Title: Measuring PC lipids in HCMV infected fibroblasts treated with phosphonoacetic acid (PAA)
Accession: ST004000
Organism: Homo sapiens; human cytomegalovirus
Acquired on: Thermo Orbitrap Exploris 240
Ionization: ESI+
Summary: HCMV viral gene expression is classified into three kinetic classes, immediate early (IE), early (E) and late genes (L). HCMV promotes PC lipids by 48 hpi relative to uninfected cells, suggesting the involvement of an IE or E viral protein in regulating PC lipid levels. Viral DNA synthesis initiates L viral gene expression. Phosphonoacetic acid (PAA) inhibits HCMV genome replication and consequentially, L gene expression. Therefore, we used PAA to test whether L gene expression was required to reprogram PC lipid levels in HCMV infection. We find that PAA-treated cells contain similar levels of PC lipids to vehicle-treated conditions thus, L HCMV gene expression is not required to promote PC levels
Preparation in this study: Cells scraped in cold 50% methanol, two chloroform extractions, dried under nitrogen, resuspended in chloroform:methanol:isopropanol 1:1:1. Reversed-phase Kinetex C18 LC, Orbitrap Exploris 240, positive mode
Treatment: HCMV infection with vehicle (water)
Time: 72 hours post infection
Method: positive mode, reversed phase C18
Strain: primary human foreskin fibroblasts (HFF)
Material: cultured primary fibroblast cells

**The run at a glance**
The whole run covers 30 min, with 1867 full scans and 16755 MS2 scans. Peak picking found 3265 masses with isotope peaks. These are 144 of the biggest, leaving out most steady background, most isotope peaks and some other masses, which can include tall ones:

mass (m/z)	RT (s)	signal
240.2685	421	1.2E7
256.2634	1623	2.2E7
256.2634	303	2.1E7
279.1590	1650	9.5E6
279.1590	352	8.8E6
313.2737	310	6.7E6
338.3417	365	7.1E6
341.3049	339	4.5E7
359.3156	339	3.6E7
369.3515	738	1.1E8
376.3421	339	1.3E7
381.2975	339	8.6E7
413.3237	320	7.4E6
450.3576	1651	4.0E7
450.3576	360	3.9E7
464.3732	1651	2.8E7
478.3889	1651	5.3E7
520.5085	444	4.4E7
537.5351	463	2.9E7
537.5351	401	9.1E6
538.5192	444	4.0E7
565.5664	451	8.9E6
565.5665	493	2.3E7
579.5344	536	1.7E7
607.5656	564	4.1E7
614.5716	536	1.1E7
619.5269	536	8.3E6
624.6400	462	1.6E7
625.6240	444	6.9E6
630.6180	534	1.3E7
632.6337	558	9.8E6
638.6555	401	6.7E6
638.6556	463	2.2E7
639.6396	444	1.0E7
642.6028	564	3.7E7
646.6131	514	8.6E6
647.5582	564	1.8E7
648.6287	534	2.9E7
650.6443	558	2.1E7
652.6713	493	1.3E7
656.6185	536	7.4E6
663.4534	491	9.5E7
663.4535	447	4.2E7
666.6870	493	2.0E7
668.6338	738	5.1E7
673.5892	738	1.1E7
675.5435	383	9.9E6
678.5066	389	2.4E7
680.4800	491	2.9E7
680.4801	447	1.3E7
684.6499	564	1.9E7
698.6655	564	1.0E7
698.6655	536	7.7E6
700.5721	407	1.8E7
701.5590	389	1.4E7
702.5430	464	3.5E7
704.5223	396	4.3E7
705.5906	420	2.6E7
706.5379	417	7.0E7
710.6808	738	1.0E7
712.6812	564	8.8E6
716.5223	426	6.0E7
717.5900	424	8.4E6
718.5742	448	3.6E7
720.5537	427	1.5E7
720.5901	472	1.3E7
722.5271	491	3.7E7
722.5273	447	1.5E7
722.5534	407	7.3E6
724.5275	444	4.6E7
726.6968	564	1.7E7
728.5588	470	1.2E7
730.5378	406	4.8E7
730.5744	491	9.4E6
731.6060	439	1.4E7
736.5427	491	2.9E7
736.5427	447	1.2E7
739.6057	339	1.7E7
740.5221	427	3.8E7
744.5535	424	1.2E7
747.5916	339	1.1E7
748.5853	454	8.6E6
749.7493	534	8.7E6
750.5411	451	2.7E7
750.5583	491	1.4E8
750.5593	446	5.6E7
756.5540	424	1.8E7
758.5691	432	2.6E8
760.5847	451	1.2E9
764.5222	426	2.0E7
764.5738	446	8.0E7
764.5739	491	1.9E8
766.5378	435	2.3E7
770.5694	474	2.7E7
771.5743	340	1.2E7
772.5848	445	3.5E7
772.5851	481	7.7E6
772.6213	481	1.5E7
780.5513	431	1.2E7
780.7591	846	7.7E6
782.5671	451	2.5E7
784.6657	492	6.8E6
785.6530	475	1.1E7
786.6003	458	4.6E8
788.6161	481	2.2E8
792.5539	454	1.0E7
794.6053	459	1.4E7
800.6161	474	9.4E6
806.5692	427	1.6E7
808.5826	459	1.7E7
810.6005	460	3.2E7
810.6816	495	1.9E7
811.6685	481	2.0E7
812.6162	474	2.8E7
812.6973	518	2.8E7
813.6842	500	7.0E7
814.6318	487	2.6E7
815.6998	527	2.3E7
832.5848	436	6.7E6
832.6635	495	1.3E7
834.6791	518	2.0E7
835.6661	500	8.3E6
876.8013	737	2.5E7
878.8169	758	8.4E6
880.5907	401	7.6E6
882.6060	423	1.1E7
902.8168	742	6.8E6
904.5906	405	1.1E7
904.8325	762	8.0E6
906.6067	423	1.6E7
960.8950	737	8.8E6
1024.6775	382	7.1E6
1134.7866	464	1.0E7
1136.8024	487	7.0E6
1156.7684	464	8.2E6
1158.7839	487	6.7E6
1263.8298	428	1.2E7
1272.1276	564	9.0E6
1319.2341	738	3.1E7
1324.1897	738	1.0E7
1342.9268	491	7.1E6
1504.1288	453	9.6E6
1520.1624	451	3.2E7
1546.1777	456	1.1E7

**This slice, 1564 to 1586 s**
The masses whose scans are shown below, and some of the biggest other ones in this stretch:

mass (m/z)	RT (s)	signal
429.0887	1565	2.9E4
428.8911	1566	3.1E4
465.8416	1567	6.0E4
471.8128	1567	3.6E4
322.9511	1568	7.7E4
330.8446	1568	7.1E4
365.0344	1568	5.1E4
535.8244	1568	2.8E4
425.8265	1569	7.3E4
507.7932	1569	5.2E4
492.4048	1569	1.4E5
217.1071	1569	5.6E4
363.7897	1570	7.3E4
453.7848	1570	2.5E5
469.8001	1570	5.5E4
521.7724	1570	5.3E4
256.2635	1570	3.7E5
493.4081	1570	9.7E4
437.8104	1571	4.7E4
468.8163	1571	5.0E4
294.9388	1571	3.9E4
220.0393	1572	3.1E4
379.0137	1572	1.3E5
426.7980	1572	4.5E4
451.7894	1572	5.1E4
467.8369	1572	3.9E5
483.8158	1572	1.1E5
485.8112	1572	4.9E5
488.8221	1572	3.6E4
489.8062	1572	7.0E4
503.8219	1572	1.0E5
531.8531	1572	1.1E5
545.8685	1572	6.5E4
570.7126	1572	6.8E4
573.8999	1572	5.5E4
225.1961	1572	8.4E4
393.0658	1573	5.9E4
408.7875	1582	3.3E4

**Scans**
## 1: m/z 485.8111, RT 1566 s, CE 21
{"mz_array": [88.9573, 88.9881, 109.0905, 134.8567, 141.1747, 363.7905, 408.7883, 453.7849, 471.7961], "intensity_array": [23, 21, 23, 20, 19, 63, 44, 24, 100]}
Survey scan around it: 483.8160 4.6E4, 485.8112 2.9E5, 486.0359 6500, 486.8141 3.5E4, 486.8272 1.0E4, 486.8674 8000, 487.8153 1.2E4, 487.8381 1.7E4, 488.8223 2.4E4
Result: Reads as inorganic or metal-containing ion. Confidence 0.80.

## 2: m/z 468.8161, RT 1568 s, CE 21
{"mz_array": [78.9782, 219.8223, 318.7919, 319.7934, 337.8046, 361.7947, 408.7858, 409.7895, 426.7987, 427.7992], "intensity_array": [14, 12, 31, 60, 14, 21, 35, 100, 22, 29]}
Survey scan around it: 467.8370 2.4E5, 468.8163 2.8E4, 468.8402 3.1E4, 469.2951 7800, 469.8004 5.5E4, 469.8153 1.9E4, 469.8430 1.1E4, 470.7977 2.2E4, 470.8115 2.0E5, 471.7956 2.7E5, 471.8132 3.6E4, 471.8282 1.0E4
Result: Reads as inorganic or metal-containing ion. Confidence 0.65. The spectrum may be mixed.

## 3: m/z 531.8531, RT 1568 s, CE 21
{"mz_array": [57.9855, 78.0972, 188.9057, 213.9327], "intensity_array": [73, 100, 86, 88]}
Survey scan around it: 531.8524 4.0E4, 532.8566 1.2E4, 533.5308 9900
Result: Reads as inorganic or metal-containing ion. Confidence 0.65.

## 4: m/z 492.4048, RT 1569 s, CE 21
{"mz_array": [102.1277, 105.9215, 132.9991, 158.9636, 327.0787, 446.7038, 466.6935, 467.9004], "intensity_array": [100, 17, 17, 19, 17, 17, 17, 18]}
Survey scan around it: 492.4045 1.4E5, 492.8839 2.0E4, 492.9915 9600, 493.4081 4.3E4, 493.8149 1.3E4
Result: Tentative composition C30H54NO4+. A better scan would help confirm this. Much of the strong signal is not assigned to this ion.

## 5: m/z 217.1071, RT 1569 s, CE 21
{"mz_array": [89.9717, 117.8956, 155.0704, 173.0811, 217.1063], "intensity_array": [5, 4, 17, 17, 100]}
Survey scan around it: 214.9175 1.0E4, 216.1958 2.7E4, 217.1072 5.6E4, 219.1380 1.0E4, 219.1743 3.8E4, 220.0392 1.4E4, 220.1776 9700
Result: Tentative composition C10H17O5+. A better scan would help confirm this. Confidence 0.73.
Assigned peaks: 155.0704: C8H11O3+ (C2H6O2 lost); 173.0811: C8H13O4+ (C2H4O lost); 217.1063: precursor
Ranked candidates for C10H16O5 [M+H]+: 0.11 CC1OC2OC(C)C3OC(C)OC3C2O1; 0.89 not listed

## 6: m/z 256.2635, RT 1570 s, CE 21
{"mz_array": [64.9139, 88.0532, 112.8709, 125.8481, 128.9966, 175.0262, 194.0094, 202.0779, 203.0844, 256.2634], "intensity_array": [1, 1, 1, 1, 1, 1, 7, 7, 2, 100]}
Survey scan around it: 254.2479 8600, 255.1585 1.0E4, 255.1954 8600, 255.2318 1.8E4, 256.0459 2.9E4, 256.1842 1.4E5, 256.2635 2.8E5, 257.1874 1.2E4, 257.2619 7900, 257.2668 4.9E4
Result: Tentative composition C16H34NO+. A better scan would help confirm this.

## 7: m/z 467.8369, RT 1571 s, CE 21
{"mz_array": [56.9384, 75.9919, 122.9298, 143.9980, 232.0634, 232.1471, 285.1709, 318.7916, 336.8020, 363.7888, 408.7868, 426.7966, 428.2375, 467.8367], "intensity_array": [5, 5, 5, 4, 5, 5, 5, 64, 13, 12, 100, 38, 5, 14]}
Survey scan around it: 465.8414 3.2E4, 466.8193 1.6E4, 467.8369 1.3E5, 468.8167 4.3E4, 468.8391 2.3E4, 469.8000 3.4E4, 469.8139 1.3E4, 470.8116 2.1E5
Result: Reads as inorganic or metal-containing ion. Confidence 0.80.

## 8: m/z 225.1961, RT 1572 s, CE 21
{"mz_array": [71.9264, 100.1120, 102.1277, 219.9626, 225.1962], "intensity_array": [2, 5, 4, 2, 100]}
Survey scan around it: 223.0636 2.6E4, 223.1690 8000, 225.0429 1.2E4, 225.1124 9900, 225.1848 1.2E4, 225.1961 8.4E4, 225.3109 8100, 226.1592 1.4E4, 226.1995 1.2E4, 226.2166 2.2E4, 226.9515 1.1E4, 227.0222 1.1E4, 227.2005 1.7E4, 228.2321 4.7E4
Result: The ion is C13H25N2O+. Confidence 0.92.
Assigned peaks: 100.1120: C6H14N+ (C7H11NO lost); 102.1277: C6H16N+ (C7H9NO lost); 225.1962: precursor
Ranked candidates for C13H24N2O [M+H]+: 0.36 Dicyclohexylurea, O=C(NC1CCCCC1)NC1CCCCC1; 0.64 not listed

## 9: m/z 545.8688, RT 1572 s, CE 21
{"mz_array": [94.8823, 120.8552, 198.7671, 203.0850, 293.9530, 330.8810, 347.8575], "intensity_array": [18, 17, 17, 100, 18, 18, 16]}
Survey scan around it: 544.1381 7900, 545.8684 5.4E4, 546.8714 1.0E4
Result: Reads as inorganic or metal-containing ion. Confidence 0.65.

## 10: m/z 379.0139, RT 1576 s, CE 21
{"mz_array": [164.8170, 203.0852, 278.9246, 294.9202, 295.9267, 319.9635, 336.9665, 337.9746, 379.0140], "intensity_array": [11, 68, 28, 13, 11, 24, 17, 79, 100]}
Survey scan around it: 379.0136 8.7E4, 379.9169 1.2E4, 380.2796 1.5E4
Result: Reads as inorganic or metal-containing ion. Confidence 0.80.

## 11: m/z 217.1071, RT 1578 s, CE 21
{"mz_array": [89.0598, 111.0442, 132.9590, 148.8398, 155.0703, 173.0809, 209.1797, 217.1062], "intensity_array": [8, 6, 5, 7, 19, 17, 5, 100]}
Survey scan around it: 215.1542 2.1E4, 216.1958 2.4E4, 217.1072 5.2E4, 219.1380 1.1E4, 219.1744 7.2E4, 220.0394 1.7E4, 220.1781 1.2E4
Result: Tentative composition C10H17O5+. A better scan would help confirm this. Confidence 0.73.
Assigned peaks: 89.0598: C4H9O2+ (C6H8O3 lost); 111.0442: C6H7O2+ (C4H10O3 lost); 155.0703: C8H11O3+ (C2H6O2 lost); 173.0809: C8H13O4+ (C2H4O lost); 217.1062: precursor
Ranked candidates for C10H16O5 [M+H]+: 0.11 CC1OC2OC(C)C3OC(C)OC3C2O1; 0.89 not listed

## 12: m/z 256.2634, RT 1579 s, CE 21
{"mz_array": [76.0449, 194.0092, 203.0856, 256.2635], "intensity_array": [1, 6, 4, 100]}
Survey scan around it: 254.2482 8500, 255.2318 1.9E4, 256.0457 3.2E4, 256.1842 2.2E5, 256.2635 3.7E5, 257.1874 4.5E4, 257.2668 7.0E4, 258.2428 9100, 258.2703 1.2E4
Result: Tentative composition C16H34NO+.

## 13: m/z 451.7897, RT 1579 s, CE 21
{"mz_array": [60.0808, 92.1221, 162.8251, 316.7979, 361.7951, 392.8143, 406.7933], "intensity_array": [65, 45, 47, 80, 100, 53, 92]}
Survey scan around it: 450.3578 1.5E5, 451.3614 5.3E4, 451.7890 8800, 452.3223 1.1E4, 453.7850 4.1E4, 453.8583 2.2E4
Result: Reads as inorganic or metal-containing ion. Confidence 0.80. The spectrum may be mixed.

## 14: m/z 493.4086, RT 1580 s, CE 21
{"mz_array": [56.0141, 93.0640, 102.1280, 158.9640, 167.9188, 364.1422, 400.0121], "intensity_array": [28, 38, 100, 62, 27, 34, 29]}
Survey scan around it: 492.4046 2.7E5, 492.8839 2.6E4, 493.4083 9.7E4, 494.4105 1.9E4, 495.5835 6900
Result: Tentative composition C30H54NO4+. The selected precursor is its M+1 isotope peak.

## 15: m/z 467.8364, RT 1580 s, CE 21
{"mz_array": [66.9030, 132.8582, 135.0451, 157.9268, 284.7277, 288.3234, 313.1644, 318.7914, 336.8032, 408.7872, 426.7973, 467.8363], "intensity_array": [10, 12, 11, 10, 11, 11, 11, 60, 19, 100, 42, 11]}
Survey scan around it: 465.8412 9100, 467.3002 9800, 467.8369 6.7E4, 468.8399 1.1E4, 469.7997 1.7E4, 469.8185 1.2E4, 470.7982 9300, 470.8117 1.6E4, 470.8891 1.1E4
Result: Reads as inorganic or metal-containing ion. Confidence 0.80.

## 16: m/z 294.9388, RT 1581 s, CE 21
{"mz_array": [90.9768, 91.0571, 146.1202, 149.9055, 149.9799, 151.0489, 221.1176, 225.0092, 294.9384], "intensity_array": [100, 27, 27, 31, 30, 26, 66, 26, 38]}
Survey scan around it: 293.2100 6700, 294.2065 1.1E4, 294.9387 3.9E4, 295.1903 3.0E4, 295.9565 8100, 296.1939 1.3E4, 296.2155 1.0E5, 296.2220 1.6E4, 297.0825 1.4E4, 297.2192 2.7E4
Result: Reads as salt cluster ion. A better scan would help confirm this. Confidence 0.93.

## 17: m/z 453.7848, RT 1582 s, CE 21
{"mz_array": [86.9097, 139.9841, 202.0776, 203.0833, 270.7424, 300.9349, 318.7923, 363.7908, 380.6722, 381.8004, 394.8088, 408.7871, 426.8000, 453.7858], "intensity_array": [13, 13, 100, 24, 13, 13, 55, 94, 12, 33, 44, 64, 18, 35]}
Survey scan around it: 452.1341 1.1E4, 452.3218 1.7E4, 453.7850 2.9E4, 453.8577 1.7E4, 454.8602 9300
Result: Reads as inorganic or metal-containing ion. Confidence 0.80.

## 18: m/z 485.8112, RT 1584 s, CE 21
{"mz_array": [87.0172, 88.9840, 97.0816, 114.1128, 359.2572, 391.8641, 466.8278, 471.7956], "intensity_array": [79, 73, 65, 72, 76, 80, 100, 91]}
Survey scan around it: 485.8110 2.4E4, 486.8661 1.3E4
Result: Reads as inorganic or metal-containing ion. A better scan would help confirm this. Confidence 0.78.

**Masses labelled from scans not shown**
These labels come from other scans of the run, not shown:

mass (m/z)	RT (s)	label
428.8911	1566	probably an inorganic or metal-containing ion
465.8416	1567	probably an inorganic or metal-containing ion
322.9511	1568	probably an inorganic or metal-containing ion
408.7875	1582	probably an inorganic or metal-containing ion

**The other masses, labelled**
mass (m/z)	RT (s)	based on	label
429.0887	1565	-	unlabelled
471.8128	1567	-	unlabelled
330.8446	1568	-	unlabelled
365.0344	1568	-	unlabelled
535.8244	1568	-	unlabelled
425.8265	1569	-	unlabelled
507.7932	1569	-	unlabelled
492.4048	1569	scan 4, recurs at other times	tentatively C30H54NO4+ (the spectrum may be mixed) (perhaps background, or a peak's tail)
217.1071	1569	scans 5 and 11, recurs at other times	tentatively C10H17O5+ (perhaps background, or a peak's tail)
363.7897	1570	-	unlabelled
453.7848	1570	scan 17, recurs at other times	probably an inorganic or metal-containing ion (perhaps background, or a peak's tail)
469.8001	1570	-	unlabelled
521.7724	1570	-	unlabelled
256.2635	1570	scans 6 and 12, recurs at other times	tentatively C16H34NO+ (perhaps background, or a peak's tail)
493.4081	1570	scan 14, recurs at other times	perhaps an isotope peak of C30H54NO4+ (perhaps background, or a peak's tail)
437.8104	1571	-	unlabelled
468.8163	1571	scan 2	probably an inorganic or metal-containing ion
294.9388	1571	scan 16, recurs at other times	probably a salt cluster ion (perhaps background, or a peak's tail)
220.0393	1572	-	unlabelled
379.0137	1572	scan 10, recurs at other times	probably an inorganic or metal-containing ion (perhaps background, or a peak's tail)
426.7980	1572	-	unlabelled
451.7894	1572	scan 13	probably an inorganic or metal-containing ion
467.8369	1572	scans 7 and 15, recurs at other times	probably an inorganic or metal-containing ion (perhaps background, or a peak's tail)
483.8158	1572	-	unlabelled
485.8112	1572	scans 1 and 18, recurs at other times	probably an inorganic or metal-containing ion (perhaps background, or a peak's tail)
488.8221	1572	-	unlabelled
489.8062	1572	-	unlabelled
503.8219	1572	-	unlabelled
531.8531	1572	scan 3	probably an inorganic or metal-containing ion
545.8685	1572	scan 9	probably an inorganic or metal-containing ion
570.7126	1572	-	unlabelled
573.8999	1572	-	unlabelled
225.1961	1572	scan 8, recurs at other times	C13H25N2O+ (perhaps background, or a peak's tail)
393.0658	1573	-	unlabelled